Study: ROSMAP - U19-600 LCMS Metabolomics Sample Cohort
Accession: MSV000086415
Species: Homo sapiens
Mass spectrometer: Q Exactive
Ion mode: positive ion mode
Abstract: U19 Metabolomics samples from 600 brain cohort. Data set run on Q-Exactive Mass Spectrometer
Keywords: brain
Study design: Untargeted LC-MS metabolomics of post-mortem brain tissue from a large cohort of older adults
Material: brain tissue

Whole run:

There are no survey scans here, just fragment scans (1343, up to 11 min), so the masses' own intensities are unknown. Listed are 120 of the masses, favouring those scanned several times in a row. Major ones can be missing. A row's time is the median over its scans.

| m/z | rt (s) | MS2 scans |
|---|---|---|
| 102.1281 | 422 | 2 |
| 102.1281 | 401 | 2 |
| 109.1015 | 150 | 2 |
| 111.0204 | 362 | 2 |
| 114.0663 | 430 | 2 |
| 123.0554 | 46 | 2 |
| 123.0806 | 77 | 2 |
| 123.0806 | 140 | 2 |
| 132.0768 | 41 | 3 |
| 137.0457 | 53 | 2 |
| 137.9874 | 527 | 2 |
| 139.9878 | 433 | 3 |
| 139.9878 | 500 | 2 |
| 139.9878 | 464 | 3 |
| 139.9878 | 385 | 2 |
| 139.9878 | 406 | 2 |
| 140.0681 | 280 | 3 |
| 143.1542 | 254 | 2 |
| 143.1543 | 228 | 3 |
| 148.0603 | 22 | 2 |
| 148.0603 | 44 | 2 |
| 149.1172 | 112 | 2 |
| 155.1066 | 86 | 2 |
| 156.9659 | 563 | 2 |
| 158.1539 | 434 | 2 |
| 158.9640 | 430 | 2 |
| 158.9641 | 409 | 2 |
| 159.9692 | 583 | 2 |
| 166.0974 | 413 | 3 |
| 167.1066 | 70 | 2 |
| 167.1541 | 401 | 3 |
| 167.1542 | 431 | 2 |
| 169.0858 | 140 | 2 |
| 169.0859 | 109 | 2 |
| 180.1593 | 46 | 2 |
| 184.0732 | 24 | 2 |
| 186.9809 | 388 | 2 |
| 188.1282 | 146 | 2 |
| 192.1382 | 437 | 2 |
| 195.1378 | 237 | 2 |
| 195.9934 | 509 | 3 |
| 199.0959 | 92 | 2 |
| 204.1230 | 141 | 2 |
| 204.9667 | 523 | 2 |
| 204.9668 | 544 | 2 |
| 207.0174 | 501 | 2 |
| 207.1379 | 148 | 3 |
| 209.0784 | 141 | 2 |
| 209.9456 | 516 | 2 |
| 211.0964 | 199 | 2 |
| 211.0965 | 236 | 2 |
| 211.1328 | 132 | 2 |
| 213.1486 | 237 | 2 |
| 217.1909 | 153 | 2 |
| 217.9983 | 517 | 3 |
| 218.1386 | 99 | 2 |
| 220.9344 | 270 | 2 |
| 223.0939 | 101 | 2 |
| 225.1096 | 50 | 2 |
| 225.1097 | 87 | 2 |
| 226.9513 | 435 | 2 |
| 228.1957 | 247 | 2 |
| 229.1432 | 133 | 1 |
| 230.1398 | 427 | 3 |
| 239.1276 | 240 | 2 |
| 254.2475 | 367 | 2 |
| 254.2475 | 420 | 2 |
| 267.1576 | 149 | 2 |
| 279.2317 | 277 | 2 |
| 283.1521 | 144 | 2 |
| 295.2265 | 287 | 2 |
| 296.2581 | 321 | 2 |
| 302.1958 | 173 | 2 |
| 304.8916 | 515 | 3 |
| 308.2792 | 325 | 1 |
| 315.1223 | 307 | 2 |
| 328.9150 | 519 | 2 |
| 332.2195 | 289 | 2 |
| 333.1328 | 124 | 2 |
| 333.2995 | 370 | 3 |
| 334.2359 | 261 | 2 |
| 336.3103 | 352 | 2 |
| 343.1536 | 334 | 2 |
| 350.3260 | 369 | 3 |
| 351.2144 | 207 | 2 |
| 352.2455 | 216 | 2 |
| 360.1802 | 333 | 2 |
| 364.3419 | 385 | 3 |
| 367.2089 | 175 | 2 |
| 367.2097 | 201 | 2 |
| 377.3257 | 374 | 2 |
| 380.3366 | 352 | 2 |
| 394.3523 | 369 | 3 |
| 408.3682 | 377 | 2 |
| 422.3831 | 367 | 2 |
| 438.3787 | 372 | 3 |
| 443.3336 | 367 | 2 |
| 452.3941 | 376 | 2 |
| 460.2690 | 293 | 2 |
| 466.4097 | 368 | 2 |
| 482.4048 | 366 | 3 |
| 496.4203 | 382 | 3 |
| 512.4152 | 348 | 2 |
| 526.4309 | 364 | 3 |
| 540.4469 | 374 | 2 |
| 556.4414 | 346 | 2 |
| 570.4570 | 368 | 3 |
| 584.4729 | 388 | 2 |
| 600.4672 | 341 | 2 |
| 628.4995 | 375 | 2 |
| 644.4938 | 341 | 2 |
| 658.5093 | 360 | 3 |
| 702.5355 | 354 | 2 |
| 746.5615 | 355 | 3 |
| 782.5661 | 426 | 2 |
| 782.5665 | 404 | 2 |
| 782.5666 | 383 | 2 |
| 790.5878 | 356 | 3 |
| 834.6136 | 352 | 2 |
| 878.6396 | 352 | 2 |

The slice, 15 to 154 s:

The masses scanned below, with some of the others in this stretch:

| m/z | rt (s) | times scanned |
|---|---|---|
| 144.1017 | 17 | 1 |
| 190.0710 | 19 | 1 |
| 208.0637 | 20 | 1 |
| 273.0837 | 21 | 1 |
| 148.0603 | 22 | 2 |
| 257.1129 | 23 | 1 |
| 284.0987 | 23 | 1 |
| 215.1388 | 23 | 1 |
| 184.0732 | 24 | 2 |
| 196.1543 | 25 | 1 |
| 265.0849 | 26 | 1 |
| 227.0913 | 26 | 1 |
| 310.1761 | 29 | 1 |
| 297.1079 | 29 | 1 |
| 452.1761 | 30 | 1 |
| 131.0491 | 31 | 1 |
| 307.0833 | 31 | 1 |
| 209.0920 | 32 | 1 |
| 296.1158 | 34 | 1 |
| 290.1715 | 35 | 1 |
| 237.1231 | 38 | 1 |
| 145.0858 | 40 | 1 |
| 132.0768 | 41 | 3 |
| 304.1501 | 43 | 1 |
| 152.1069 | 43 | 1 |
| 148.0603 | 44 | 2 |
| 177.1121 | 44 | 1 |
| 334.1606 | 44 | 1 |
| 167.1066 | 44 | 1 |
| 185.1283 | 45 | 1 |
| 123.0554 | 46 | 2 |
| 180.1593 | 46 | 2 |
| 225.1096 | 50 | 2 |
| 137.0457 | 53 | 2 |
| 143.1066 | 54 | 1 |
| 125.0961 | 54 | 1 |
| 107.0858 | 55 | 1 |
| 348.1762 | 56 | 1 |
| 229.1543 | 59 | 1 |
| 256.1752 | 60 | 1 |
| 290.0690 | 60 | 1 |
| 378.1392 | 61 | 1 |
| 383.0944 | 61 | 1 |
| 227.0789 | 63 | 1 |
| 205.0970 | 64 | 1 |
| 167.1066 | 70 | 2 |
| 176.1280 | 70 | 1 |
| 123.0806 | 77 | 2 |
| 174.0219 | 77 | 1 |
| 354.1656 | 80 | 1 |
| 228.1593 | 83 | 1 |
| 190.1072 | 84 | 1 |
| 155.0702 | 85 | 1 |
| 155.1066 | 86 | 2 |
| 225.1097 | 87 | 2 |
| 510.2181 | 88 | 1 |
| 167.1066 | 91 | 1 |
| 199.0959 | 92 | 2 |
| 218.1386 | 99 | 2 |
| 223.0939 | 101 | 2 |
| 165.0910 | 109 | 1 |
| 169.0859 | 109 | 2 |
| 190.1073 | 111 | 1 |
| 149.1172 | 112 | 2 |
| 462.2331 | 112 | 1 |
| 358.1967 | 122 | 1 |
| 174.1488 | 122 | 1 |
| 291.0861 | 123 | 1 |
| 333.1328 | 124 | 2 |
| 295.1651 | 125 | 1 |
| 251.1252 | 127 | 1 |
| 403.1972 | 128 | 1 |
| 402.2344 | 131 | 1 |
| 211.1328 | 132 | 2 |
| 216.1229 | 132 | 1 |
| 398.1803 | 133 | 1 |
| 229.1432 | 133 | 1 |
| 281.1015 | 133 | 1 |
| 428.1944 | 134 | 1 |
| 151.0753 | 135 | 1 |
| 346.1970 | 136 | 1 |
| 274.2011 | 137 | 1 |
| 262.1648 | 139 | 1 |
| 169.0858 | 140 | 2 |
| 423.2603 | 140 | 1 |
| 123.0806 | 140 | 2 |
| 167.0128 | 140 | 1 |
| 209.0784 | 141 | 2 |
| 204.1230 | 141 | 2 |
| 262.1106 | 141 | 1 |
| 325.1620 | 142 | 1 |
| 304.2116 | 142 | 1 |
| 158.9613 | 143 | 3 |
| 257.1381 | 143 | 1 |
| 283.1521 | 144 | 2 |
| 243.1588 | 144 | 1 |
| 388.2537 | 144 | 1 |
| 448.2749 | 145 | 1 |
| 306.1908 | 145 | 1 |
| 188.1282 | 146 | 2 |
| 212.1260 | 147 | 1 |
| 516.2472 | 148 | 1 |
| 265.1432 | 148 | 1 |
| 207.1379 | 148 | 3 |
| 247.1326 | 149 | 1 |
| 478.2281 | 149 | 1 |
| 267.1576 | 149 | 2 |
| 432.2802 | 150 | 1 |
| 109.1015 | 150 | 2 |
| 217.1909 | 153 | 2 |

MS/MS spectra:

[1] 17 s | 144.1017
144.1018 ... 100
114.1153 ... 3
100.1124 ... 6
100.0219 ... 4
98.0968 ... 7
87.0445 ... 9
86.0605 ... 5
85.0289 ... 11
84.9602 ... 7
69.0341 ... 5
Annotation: The ion is C7H14NO2+.
Peaks:
  69.0341 = C4H5O+ (C3H9NO lost)
  85.0289 = C4H5O2+ (C3H9N lost)
  86.0605 = C4H8NO+ (C3H6O lost)
  87.0445 = C4H7O2+ (C3H7N lost)
  98.0968 = C6H12N+ (CH2O2 lost)
  100.1124 = C6H14N+ (CO2 lost)
  144.1018 = C7H14NO2+ precursor

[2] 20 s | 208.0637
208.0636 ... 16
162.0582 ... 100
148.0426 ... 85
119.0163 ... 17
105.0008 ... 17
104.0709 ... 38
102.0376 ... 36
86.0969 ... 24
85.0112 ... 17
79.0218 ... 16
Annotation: C7H14NO4S+; most likely C7H13NO4S as [M+H]+. No structure assigned.
Peaks:
  79.0218 = C2H7OS+
  85.0112 = C4H5S+
  86.0969 = C5H12N+
  102.0376 = C4H8NS+
  104.0709 = C4H10NO2+
  105.0008 = C3H5O2S+
  119.0163 = C4H7O2S+ (C3H7NO2 lost)
  148.0426 = C5H10NO2S+ (C2H4O2 lost)
  162.0582 = C6H12NO2S+ (CH2O2 lost)
  208.0636 = C7H14NO4S+ precursor
Structure candidates for C7H13NO4S [M+H]+, most likely first:
  0.18 CC(CC(=O)O)NC(CS)C(=O)O (in silico)
  0.07 3-(2-amino-2-carboxyethyl)sulfanylbutanoic acid, CC(CC(=O)O)SCC(N)C(=O)O
  0.75 other

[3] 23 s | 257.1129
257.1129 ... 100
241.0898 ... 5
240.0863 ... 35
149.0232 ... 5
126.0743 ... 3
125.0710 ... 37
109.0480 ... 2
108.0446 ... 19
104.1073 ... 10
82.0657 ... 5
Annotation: The ion is C11H17N2O5+.
Peaks:
  82.0657 = C5H8N+
  104.1073 = C5H14NO+
  108.0446 = C6H6NO+
  125.0710 = C6H9N2O+
  149.0232 = C8H5O3+
  240.0863 = C11H14NO5+ (NH3 lost)
  257.1129 = C11H17N2O5+ precursor

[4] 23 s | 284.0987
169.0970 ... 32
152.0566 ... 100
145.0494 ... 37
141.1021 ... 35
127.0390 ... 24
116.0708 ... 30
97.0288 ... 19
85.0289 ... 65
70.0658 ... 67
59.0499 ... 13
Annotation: C10H14N5O5+; most likely C10H13N5O5 as [M+H]+. No structure assigned. Likely class: Purine nucleosides.
Peaks:
  59.0499 = C3H7O+
  70.0658 = C4H8N+
  85.0289 = C4H5O2+
  97.0288 = C5H5O2+
  116.0708 = C5H10NO2+
  127.0390 = C6H7O3+
  141.1021 = C7H13N2O+
  145.0494 = C6H9O4+
  152.0566 = C5H6N5O+
  169.0970 = C8H13N2O2+
Structure candidates for C10H13N5O5 [M+H]+, most likely first:
  0.17 Guanosine, Nc1nc2c(ncn2C2OC(CO)C(O)C2O)c(=O)[nH]1
  0.04 Crotonoside, Nc1nc(O)nc2c1ncn2C1OC(CO)C(O)C1O
  0.79 other

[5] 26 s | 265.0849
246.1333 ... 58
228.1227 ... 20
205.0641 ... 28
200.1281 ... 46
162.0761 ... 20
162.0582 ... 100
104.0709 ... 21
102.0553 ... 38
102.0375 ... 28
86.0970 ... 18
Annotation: C9H17N2O5S+; most likely C9H16N2O5S as [M+H]+. No structure assigned. Likely class: Carboxylic acids and derivatives.
Peaks:
  86.0970 = C5H12N+
  102.0375 = C4H8NS+
  102.0553 = C4H8NO2+
  104.0709 = C4H10NO2+
  162.0582 = C6H12NO2S+
  162.0761 = C6H12NO4+
  205.0641 = C7H13N2O3S+ (C2H4O2 lost)

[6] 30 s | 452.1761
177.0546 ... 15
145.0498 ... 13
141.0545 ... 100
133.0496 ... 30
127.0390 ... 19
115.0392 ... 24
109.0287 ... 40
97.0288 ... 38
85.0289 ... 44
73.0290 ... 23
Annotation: C18H30NO12+; most likely C18H26O12 as [M+NH4]+. No structure assigned.
Peaks:
  73.0290 = C3H5O2+
  85.0289 = C4H5O2+
  97.0288 = C5H5O2+
  109.0287 = C6H5O2+
  115.0392 = C5H7O3+
  127.0390 = C6H7O3+
  133.0496 = C5H9O4+
  141.0545 = C7H9O3+
  145.0498 = C6H9O4+
  177.0546 = C10H9O3+

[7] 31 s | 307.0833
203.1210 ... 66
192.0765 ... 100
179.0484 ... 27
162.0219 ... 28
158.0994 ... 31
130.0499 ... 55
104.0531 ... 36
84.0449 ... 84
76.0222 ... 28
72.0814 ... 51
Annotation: Low-mass fragments fit 84.0449 C4H6NO+, 72.0814 C4H10N+. Often a marker: 84.0449 (glutamate or glutamine fragment); isomers are possible. Formula: undetermined. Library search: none.

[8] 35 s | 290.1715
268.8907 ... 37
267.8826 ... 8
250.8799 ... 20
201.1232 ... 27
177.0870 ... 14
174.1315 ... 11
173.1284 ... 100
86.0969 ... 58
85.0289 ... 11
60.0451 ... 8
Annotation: C12H24N3O5+; most likely C12H23N3O5 as [M+H]+. No structure assigned.
Peaks:
  60.0451 = C2H6NO+
  85.0289 = C4H5O2+
  86.0969 = C5H12N+
  173.1284 = C8H17N2O2+
  177.0870 = C6H13N2O4+
  201.1232 = C9H17N2O3+ (C3H7NO2 lost)

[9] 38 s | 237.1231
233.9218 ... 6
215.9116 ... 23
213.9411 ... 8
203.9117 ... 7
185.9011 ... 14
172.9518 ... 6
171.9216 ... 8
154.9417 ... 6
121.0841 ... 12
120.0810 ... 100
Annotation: C12H17N2O3+; most likely C12H16N2O3 as [M+H]+. No structure assigned.
Peaks:
  120.0810 = C8H10N+

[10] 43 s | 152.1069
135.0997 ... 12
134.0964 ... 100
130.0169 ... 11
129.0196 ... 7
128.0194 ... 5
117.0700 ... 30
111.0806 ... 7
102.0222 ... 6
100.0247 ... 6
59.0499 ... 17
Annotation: C9H14NO+; most likely C9H13NO as [M+H]+. No structure assigned.
Peaks:
  59.0499 = C3H7O+ (C6H7N lost)
  111.0806 = C7H11O+ (C2H3N lost)
  117.0700 = C9H9+ (H2O + NH3 lost)
  134.0964 = C9H12N+ (H2O lost)
Structure candidates for C9H13NO [M+H]+, most likely first:
  0.36 Cathine, CC(N)C(O)c1ccccc1
  0.64 other

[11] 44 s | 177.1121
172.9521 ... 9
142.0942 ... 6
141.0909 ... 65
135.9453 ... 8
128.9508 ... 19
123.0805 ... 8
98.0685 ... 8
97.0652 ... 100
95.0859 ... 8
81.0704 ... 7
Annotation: C8H17O4+; most likely C8H16O4 as [M+H]+. No structure assigned.
Peaks:
  81.0704 = C6H9+
  95.0859 = C7H11+
  97.0652 = C6H9O+
  123.0805 = C8H11O+ (3 H2O lost)
  141.0909 = C8H13O2+ (2 H2O lost)
Structure candidates for C8H16O4 [M+H]+, most likely first:
  0.18 CC(O)C1(O)CCC(O)OC1C (in silico)
  0.04 2,3-Dihydropyrenophorolic acid, CC(O)CCC(O)CCC(=O)O
  0.78 other

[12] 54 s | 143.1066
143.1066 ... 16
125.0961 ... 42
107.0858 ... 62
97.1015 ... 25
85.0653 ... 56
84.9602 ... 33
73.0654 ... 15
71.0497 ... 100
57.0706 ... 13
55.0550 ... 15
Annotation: C8H15O2+; most likely C8H14O2 as [M+H]+. No structure assigned.
Peaks:
  55.0550 = C4H7+ (C4H8O2 lost)
  57.0706 = C4H9+ (C4H6O2 lost)
  71.0497 = C4H7O+ (C4H8O lost)
  73.0654 = C4H9O+ (C4H6O lost)
  85.0653 = C5H9O+ (C3H6O lost)
  97.1015 = C7H13+ (CH2O2 lost)
  107.0858 = C8H11+ (2 H2O lost)
  125.0961 = C8H13O+ (H2O lost)
  143.1066 = C8H15O2+ precursor

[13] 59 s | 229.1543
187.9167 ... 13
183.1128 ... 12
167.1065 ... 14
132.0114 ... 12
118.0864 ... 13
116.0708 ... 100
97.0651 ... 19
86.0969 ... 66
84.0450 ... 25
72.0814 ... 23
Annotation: C11H21N2O3+; most likely C11H20N2O3 as [M+H]+. No structure assigned.
Peaks:
  72.0814 = C4H10N+
  84.0450 = C4H6NO+
  86.0969 = C5H12N+
  97.0651 = C6H9O+
  116.0708 = C5H10NO2+
  118.0864 = C5H12NO2+
  167.1065 = C10H15O2+ (CH6N2O lost)
  183.1128 = C9H15N2O2+ (C2H6O lost)
Structure candidates for C11H20N2O3 [M+H]+, most likely first:
  0.08 Leucylproline, CC(C)CC(N)C(=O)N1CCCC1C(=O)O
  0.04 H-Ile-Pro-OH, CCC(C)C(N)C(=O)N1CCCC1C(=O)O
  0.88 other

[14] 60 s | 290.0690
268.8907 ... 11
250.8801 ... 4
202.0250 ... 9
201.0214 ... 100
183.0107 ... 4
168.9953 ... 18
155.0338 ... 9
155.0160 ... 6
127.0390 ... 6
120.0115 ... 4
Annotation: The ion is C11H16NO6S+.
Peaks:
  127.0390 = C6H7O3+
  155.0160 = C7H7O2S+
  155.0338 = C7H7O4+
  168.9953 = C7H5O3S+
  183.0107 = C8H7O3S+
  201.0214 = C8H9O4S+ (C3H7NO2 lost)

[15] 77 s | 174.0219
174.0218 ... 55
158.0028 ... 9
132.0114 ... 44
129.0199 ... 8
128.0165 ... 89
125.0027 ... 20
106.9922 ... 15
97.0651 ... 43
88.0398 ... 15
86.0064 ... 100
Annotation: The ion is C6H8NO3S+.
Peaks:
  86.0064 = C3H4NS+ (C3H4O3 lost)
  88.0398 = C3H6NO2+ (C3H2OS lost)
  128.0165 = C5H6NOS+ (CH2O2 lost)
  132.0114 = C4H6NO2S+ (C2H2O lost)
  174.0218 = C6H8NO3S+ precursor
Structure candidates for C6H7NO3S [M+H]+, most likely first:
  0.15 CC(=O)C1=NC(C(=O)O)CS1 (in silico)
  0.07 7-oxo-4-thia-1-azabicyclo[3.2.0]heptane-2-carboxylic acid, O=C(O)C1CSC2CC(=O)N21
  0.78 other

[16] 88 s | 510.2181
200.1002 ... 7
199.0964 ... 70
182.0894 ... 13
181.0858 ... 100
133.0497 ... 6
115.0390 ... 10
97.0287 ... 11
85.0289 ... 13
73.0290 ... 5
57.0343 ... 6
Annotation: C21H36NO13+; most likely C21H32O13 as [M+NH4]+. No structure assigned.
Peaks:
  57.0343 = C3H5O+
  73.0290 = C3H5O2+
  85.0289 = C4H5O2+
  97.0287 = C5H5O2+
  115.0390 = C5H7O3+
  133.0497 = C5H9O4+
  181.0858 = C10H13O3+
  199.0964 = C10H15O4+

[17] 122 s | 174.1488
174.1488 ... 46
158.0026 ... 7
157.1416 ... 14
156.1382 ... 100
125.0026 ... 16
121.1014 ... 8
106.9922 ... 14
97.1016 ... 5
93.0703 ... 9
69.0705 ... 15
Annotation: C9H20NO2+; most likely C9H19NO2 as [M+H]+. No structure assigned.
Peaks:
  69.0705 = C5H9+
  93.0703 = C7H9+
  97.1016 = C7H13+ (C2H7NO2 lost)
  121.1014 = C9H13+ (2 H2O + NH3 lost)
  156.1382 = C9H18NO+ (H2O lost)
  174.1488 = C9H20NO2+ precursor
Structure candidates for C9H19NO2 [M+H]+, most likely first:
  0.18 9-aminononanoic acid, NCCCCCCCCC(=O)O
  0.82 other

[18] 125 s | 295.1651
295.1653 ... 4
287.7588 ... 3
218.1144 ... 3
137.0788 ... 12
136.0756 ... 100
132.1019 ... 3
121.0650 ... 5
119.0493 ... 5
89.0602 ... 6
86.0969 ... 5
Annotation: H-Tyr-Leu-OH, CC(C)CC(NC(=O)C(N)Cc1ccc(O)cc1)C(=O)O or a close isomer (C15H22N2O4, [M+H]+).
Peaks:
  86.0969 = C5H12N+
  119.0493 = C8H7O+
  121.0650 = C8H9O+
  136.0756 = C8H10NO+
  295.1653 = C15H23N2O4+ precursor
Structure candidates for C15H22N2O4 [M+H]+, most likely first:
  0.34 H-Tyr-Leu-OH, CC(C)CC(NC(=O)C(N)Cc1ccc(O)cc1)C(=O)O
  0.09 H-Tyr-Ile-OH, CCC(C)C(NC(=O)C(N)Cc1ccc(O)cc1)C(=O)O
  0.57 other

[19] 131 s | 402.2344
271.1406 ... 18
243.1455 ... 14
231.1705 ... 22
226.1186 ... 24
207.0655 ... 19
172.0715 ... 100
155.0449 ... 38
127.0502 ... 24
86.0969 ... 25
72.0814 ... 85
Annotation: C17H32N5O6+; most likely C17H31N5O6 as [M+H]+. No structure assigned.
Peaks:
  72.0814 = C4H10N+
  86.0969 = C5H12N+
  127.0502 = C5H7N2O2+
  155.0449 = C6H7N2O3+
  172.0715 = C6H10N3O3+
  207.0655 = C11H11O4+
  226.1186 = C10H16N3O3+
  231.1705 = C11H23N2O3+
  243.1455 = C10H19N4O3+
  271.1406 = C11H19N4O4+
Structure candidates for C17H31N5O6 [M+H]+, most likely first:
  0.09 CC(C)CC(NC(=O)C(NC(=O)C(CC(N)=O)NC(=O)CN)C(C)C)C(=O)O (in silico)
  0.03 CCC(C)C(NC(=O)C(NC(=O)C(CC(N)=O)NC(=O)CN)C(C)C)C(=O)O (in silico)
  0.88 other

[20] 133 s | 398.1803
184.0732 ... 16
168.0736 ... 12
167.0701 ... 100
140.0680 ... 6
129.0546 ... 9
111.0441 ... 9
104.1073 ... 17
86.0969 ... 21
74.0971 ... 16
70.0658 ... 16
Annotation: Ion formula probably C19H28NO8+.
Peaks:
  111.0441 = C6H7O2+
  129.0546 = C6H9O3+
  167.0701 = C9H11O3+

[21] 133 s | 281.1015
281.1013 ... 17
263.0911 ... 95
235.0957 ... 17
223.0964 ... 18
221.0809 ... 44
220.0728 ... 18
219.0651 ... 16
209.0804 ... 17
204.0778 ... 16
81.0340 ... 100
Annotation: C14H17O6+; most likely C14H16O6 as [M+H]+. No structure assigned.
Peaks:
  81.0340 = C5H5O+
  204.0778 = C12H12O3+•
  209.0804 = C11H13O4+ (C3H4O2 lost)
  219.0651 = C12H11O4+ (C2H6O2 lost)
  220.0728 = C12H12O4+•
  221.0809 = C12H13O4+ (C2H4O2 lost)
  223.0964 = C12H15O4+ (C2H2O2 lost)
  263.0911 = C14H15O5+ (H2O lost)
  281.1013 = C14H17O6+ precursor

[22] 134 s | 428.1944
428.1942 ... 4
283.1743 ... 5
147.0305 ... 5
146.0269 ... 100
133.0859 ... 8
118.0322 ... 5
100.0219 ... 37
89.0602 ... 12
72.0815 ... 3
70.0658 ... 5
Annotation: C17H34NO9S+; most likely C17H33NO9S as [M+H]+. No structure assigned.
Peaks:
  70.0658 = C4H8N+
  89.0602 = C4H9O2+
  100.0219 = C4H6NS+
  118.0322 = C4H8NOS+
  133.0859 = C6H13O3+
  146.0269 = C5H8NO2S+
  428.1942 = C17H34NO9S+ precursor
Structure candidates for C17H33NO9S [M+H]+, most likely first:
  0.22 O=C(O)C1CSC(COCCOCCOCCOCCOCCOCCO)N1 (in silico)
  0.78 other

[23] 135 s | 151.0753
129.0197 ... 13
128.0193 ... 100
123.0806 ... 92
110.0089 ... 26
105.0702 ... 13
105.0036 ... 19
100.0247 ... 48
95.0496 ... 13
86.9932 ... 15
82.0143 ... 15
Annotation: The ion is C9H11O2+. Much of the strong signal is not assigned to this ion.

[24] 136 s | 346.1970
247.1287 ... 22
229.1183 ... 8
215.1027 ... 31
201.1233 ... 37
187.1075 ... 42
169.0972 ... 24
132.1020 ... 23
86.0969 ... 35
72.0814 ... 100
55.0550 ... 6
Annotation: C15H28N3O6+; most likely C15H27N3O6 as [M+H]+. No structure assigned.
Peaks:
  55.0550 = C4H7+
  72.0814 = C4H10N+
  86.0969 = C5H12N+
  132.1020 = C6H14NO2+
  169.0972 = C8H13N2O2+
  187.1075 = C8H15N2O3+
  201.1233 = C9H17N2O3+
  215.1027 = C9H15N2O4+
  229.1183 = C10H17N2O4+
  247.1287 = C10H19N2O5+ (C5H9NO lost)
Structure candidates for C15H27N3O6 [M+H]+, most likely first:
  0.09 Val-Asp-Ile, CCC(C)C(NC(=O)C(CC(=O)O)NC(=O)C(N)C(C)C)C(=O)O
  0.07 Val-Asp-Leu, CC(C)CC(NC(=O)C(CC(=O)O)NC(=O)C(N)C(C)C)C(=O)O
  0.84 other

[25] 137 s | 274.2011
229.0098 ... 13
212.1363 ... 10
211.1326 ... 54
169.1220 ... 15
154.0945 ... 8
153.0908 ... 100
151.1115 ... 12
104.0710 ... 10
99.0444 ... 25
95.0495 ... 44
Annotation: Ion formula probably C14H28NO4+.
Peaks:
  95.0495 = C6H7O+
  99.0444 = C5H7O2+
  169.1220 = C10H17O2+
  211.1326 = C12H19O3+

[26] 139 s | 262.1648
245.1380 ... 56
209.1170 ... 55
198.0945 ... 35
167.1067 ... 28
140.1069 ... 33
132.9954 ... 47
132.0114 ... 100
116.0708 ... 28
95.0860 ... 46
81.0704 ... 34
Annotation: Ion formula probably C12H24NO5+.
Peaks:
  81.0704 = C6H9+
  95.0860 = C7H11+
  167.1067 = C10H15O2+
  209.1170 = C12H17O3+ (2 H2O + NH3 lost)
  245.1380 = C12H21O5+ (NH3 lost)

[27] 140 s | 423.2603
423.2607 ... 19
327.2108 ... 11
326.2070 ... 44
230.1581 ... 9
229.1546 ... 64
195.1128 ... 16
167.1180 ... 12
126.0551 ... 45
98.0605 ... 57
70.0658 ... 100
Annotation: C21H35N4O5+; most likely C21H34N4O5 as [M+H]+. No structure assigned.
Peaks:
  70.0658 = C4H8N+
  98.0605 = C5H8NO+
  126.0551 = C6H8NO2+
  167.1180 = C9H15N2O+
  195.1128 = C10H15N2O2+
  229.1546 = C11H21N2O3+
  423.2607 = C21H35N4O5+ precursor
Structure candidates for C21H34N4O5 [M+H]+, most likely first:
  0.09 CC(C)CC(NC(=O)C1CCCN1C(=O)C1CCCN1C(=O)C1CCCN1)C(=O)O (in silico)
  0.09 CCC(C)C(NC(=O)C1CCCN1C(=O)C1CCCN1C(=O)C1CCCN1)C(=O)O (in silico)
  0.82 other

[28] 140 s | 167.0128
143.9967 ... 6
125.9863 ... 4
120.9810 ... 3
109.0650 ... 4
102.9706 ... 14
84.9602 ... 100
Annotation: Likely inorganic or metal-containing ion.

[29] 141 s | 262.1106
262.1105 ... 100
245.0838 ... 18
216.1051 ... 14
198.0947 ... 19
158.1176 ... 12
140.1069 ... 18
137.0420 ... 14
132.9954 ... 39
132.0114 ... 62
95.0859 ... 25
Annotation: C11H20NO4S+; most likely C11H19NO4S as [M+H]+. No structure assigned.
Peaks:
  95.0859 = C7H11+
  132.0114 = C4H6NO2S+
  132.9954 = C4H5O3S+
  137.0420 = C8H9S+
  140.1069 = C8H14NO+
  158.1176 = C8H16NO2+
  198.0947 = C10H16NOS+ (CH2O2 + H2O lost)
  216.1051 = C10H18NO2S+ (CH2O2 lost)
  245.0838 = C11H17O4S+ (NH3 lost)
  262.1105 = C11H20NO4S+ precursor
Structure candidates for C11H19NO4S [M+H]+, most likely first:
  0.18 O=C(O)CCCCCCC1NC(C(=O)O)CS1 (in silico)
  0.82 other

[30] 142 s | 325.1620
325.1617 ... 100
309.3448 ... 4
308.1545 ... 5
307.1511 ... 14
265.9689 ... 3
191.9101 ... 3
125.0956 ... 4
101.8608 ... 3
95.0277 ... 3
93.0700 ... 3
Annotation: Ion formula probably C15H26NaO6+.

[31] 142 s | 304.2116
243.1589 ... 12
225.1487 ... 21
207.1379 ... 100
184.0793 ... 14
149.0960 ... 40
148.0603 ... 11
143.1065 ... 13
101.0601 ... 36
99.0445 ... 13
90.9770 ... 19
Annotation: Ion formula probably C15H30NO5+.
Peaks:
  99.0445 = C5H7O2+
  101.0601 = C5H9O2+
  143.1065 = C8H15O2+
  148.0603 = C5H10NO4+
  149.0960 = C10H13O+
  207.1379 = C13H19O2+
  225.1487 = C13H21O3+
  243.1589 = C13H23O4+ (C2H7NO lost)

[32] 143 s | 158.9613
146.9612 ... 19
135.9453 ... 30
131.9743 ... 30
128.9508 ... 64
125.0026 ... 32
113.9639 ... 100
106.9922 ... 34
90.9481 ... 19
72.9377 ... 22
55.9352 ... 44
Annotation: Likely salt cluster ion.

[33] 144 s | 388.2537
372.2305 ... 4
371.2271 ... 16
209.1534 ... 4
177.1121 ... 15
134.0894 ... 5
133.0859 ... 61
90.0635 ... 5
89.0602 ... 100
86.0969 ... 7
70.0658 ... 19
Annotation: Likely Octaethylene glycol, OCCOCCOCCOCCOCCOCCOCCOCCO (C16H34O9, [M+NH4]+).
Peaks:
  89.0602 = C4H9O2+
  133.0859 = C6H13O3+
  177.1121 = C8H17O4+
  209.1534 = C13H21O2+
Structure candidates for C16H34O9 [M+NH4]+, most likely first:
  0.88 Octaethylene glycol, OCCOCCOCCOCCOCCOCCOCCOCCO
  0.12 other

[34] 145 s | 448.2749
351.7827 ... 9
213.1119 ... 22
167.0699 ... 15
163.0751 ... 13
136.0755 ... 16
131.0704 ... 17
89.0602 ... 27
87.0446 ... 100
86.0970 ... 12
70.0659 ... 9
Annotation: Low-mass fragments fit 131.0704 C6H11O3+, 89.0602 C4H9O2+, 87.0446 C4H7O2+, 86.0970 C5H12N+. Often a marker: 89.0602 (polyethylene glycol unit); isomers are possible. Formula: undetermined. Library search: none.

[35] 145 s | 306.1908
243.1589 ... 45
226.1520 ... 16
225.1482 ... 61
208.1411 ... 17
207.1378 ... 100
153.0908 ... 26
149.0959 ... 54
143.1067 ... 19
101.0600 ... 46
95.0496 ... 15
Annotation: C14H28NO6+; most likely C14H24O6 as [M+NH4]+. No structure assigned.
Peaks:
  95.0496 = C6H7O+
  101.0600 = C5H9O2+
  143.1067 = C8H15O2+
  149.0959 = C10H13O+
  153.0908 = C9H13O2+
  207.1378 = C13H19O2+
  225.1482 = C13H21O3+
  243.1589 = C13H23O4+ (CH5NO2 lost)

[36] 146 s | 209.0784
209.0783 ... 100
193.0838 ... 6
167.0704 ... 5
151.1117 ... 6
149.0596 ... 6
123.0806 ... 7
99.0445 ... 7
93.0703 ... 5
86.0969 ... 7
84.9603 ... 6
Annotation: Low-mass fragments fit 123.0806 C8H11O+, 99.0445 C5H7O2+, 93.0703 C7H9+. Formula: undetermined. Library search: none.

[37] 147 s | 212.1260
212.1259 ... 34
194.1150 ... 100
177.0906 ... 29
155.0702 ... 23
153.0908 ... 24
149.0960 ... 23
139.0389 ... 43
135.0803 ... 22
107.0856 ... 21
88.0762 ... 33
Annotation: Mass differences fit H2O to 194.1150, H2O + NH3 to 177.0906. Low-mass fragments fit 135.0803 C9H11O+, 88.0762 C4H10NO+. Formula: undetermined. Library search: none.

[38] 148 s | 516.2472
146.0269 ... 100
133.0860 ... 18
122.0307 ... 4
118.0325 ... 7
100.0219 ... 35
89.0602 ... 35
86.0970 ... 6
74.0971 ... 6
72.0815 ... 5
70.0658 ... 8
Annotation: Low-mass fragments fit 133.0860 C6H13O3+, 89.0602 C4H9O2+, 86.0970 C5H12N+. Often a marker: 133.0860 (polyethylene glycol unit), 89.0602 (polyethylene glycol unit); isomers are possible. Tentative formulas, best first: C21H42NO11S+ 0.18. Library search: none.

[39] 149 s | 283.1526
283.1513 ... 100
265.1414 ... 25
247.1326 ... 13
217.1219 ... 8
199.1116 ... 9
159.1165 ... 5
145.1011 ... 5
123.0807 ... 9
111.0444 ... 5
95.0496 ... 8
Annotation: Mass differences fit 2 H2O to 247.1326. Low-mass fragments fit 145.1011 C11H13+, 123.0807 C8H11O+, 111.0444 C6H7O2+, 95.0496 C6H7O+. Formula: undetermined. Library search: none.

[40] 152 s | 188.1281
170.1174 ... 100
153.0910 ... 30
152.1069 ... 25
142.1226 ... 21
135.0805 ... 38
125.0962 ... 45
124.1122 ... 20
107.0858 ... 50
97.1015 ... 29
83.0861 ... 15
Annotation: [M+H]+ of C9H17NO3; best candidate, uncertain: 9-amino-9-oxononanoic acid, NC(=O)CCCCCCCC(=O)O.
Peaks:
  83.0861 = C6H11+
  97.1015 = C7H13+ (C2H5NO3 lost)
  107.0858 = C8H11+
  124.1122 = C8H14N+ (CH2O2 + H2O lost)
  125.0962 = C8H13O+ (CH5NO2 lost)
  135.0805 = C9H11O+ (2 H2O + NH3 lost)
  142.1226 = C8H16NO+ (CH2O2 lost)
  152.1069 = C9H14NO+ (2 H2O lost)
  153.0910 = C9H13O2+ (H2O + NH3 lost)
  170.1174 = C9H16NO2+ (H2O lost)
Structure candidates for C9H17NO3 [M+H]+, most likely first:
  0.51 9-amino-9-oxononanoic acid, NC(=O)CCCCCCCC(=O)O
  0.07 8-amino-7-oxononanoic acid, CC(N)C(=O)CCCCCC(=O)O
  0.05 8-amino-2-methyl-8-oxooctanoic acid, CC(CCCCCC(N)=O)C(=O)O
  0.37 other

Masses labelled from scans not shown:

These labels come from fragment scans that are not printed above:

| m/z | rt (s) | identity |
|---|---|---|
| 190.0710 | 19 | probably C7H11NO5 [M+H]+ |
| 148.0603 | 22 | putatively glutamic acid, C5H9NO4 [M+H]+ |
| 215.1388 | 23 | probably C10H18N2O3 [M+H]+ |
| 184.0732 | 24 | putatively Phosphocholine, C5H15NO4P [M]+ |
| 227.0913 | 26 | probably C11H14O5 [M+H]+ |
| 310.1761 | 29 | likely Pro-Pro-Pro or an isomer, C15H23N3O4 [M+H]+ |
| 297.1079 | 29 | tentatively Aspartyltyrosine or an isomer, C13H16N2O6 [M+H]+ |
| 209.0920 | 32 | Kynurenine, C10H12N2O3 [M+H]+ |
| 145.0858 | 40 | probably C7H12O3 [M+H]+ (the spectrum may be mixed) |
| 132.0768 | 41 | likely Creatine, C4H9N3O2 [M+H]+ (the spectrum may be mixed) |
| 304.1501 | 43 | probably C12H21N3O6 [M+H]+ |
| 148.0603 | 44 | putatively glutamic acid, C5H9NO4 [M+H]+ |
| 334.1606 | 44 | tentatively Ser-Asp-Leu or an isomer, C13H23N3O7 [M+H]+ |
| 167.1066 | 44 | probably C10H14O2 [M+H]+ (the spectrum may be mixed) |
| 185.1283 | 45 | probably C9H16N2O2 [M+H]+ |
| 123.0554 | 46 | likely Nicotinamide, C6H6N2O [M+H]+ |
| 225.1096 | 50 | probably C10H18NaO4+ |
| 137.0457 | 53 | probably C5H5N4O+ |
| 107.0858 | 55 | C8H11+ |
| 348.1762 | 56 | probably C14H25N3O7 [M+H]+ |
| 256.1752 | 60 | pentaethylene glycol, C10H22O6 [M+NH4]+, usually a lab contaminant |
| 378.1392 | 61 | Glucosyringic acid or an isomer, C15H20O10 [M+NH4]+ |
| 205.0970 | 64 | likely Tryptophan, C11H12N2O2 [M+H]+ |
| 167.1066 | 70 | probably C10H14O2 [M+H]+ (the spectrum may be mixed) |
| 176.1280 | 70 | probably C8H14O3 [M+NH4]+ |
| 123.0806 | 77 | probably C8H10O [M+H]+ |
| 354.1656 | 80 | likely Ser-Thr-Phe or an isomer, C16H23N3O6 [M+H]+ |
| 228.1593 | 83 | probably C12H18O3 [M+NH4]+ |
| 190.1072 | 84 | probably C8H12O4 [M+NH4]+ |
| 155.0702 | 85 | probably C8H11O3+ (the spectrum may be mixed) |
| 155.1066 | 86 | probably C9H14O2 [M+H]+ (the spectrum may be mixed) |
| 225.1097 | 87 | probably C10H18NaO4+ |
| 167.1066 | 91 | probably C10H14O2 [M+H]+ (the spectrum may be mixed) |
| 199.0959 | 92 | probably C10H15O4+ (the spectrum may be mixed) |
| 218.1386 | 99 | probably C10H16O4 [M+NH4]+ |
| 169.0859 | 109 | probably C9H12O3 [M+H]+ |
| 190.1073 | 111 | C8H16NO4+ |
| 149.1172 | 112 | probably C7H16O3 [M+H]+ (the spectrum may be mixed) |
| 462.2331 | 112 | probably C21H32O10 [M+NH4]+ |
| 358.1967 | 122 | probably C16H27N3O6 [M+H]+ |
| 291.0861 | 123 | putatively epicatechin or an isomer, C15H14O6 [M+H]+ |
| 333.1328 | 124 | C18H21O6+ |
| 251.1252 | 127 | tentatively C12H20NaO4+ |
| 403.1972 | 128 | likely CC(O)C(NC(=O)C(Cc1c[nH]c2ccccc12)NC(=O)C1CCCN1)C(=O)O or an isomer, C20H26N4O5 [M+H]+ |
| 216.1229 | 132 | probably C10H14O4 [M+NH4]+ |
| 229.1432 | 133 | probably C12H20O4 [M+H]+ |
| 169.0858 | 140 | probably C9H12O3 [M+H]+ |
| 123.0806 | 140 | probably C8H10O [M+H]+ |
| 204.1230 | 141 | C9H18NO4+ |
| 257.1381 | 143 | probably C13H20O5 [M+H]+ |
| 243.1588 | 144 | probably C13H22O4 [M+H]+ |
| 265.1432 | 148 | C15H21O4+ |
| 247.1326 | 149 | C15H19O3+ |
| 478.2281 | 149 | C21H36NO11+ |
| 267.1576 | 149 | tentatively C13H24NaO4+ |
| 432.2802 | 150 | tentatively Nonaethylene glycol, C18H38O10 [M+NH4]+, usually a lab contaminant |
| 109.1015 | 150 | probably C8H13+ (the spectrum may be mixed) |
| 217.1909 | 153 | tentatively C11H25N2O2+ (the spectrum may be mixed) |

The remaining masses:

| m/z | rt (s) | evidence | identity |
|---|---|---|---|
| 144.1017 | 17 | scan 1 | C7H14NO2+ |
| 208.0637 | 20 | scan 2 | probably C7H13NO4S [M+H]+ |
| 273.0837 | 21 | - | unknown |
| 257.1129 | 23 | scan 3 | C11H17N2O5+ |
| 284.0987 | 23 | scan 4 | probably C10H13N5O5 [M+H]+ |
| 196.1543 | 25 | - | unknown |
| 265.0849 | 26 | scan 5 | probably C9H16N2O5S [M+H]+ |
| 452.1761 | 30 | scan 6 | probably C18H26O12 [M+NH4]+ |
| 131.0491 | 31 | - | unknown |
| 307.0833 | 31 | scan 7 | unknown |
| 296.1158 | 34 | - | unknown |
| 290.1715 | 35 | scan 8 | probably C12H23N3O5 [M+H]+ |
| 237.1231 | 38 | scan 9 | probably C12H16N2O3 [M+H]+ |
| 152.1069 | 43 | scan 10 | probably C9H13NO [M+H]+ |
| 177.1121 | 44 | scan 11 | probably C8H16O4 [M+H]+ |
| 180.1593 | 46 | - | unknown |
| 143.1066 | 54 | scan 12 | probably C8H14O2 [M+H]+ |
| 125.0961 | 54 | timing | probably [M+H-H2O]+ of the molecule that gives 143.1066 (C8H14O2) |
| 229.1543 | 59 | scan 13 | probably C11H20N2O3 [M+H]+ |
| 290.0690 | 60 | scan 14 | C11H16NO6S+ |
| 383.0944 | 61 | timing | probably [M+Na]+ of the molecule that gives 378.1392 (Glucosyringic acid or an isomer) |
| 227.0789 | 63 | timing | probably [M+Na]+ of the molecule that gives 205.0970 (likely Tryptophan) |
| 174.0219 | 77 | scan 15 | C6H8NO3S+ |
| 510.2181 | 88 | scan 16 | probably C21H32O13 [M+NH4]+ |
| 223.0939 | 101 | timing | probably [M+Na]+ of the molecule that gives 218.1386 (C10H16O4) |
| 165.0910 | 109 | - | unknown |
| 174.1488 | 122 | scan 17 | probably C9H19NO2 [M+H]+ |
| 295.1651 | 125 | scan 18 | H-Tyr-Leu-OH or an isomer, C15H22N2O4 [M+H]+ |
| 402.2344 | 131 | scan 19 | probably C17H31N5O6 [M+H]+ |
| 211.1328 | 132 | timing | probably [M+H-H2O]+ of the molecule that gives 229.1432 (C12H20O4) |
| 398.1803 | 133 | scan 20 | tentatively C19H28NO8+ |
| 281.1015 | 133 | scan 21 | probably C14H16O6 [M+H]+ |
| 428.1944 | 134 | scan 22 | probably C17H33NO9S [M+H]+ |
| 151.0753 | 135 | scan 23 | probably C9H11O2+ (the spectrum may be mixed) |
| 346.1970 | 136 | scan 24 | probably C15H27N3O6 [M+H]+ |
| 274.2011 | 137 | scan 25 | tentatively C14H28NO4+ |
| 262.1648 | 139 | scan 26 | tentatively C12H24NO5+ |
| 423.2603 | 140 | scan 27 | probably C21H34N4O5 [M+H]+ |
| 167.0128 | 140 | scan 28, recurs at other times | probably an inorganic or metal-containing ion (perhaps background, or a peak's tail) |
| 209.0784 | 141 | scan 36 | unknown |
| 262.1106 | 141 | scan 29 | probably C11H19NO4S [M+H]+ |
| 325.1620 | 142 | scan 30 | tentatively C15H26NaO6+ |
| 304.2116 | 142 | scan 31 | tentatively C15H30NO5+ |
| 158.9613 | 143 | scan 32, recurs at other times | probably a salt cluster ion (perhaps background, or a peak's tail) |
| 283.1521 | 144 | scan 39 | unknown |
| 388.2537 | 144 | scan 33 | likely Octaethylene glycol, C16H34O9 [M+NH4]+, usually a lab contaminant |
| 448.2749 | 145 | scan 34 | unknown |
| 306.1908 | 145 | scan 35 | probably C14H24O6 [M+NH4]+ |
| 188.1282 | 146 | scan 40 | tentatively 9-amino-9-oxononanoic acid, C9H17NO3 [M+H]+ |
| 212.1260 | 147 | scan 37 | unknown |
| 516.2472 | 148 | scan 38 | unknown |
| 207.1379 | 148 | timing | probably [M+H-2H2O]+ of the molecule that gives 243.1588 (C13H22O4) |

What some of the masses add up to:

- At 54 s, 2 masses probably come from one molecule, C8H14O2: 143.1066 [M+H]+ and 125.0961 [M+H-H2O]+.
- At 61 s, 2 masses probably come from one molecule, Glucosyringic acid or an isomer (C15H20O10): 378.1392 [M+NH4]+ and 383.0944 [M+Na]+.
- At 64 s, 2 masses probably come from one molecule, likely Tryptophan (C11H12N2O2): 205.0970 [M+H]+ and 227.0789 [M+Na]+.
- At 99 s, 2 masses probably come from one molecule, C10H16O4: 218.1386 [M+NH4]+ and 223.0939 [M+Na]+.
- At 133 s, 2 masses probably come from one molecule, C12H20O4: 229.1432 [M+H]+ and 211.1328 [M+H-H2O]+.
- At 144 s, 2 masses probably come from one molecule, C13H22O4: 243.1588 [M+H]+ and 207.1379 [M+H-2H2O]+.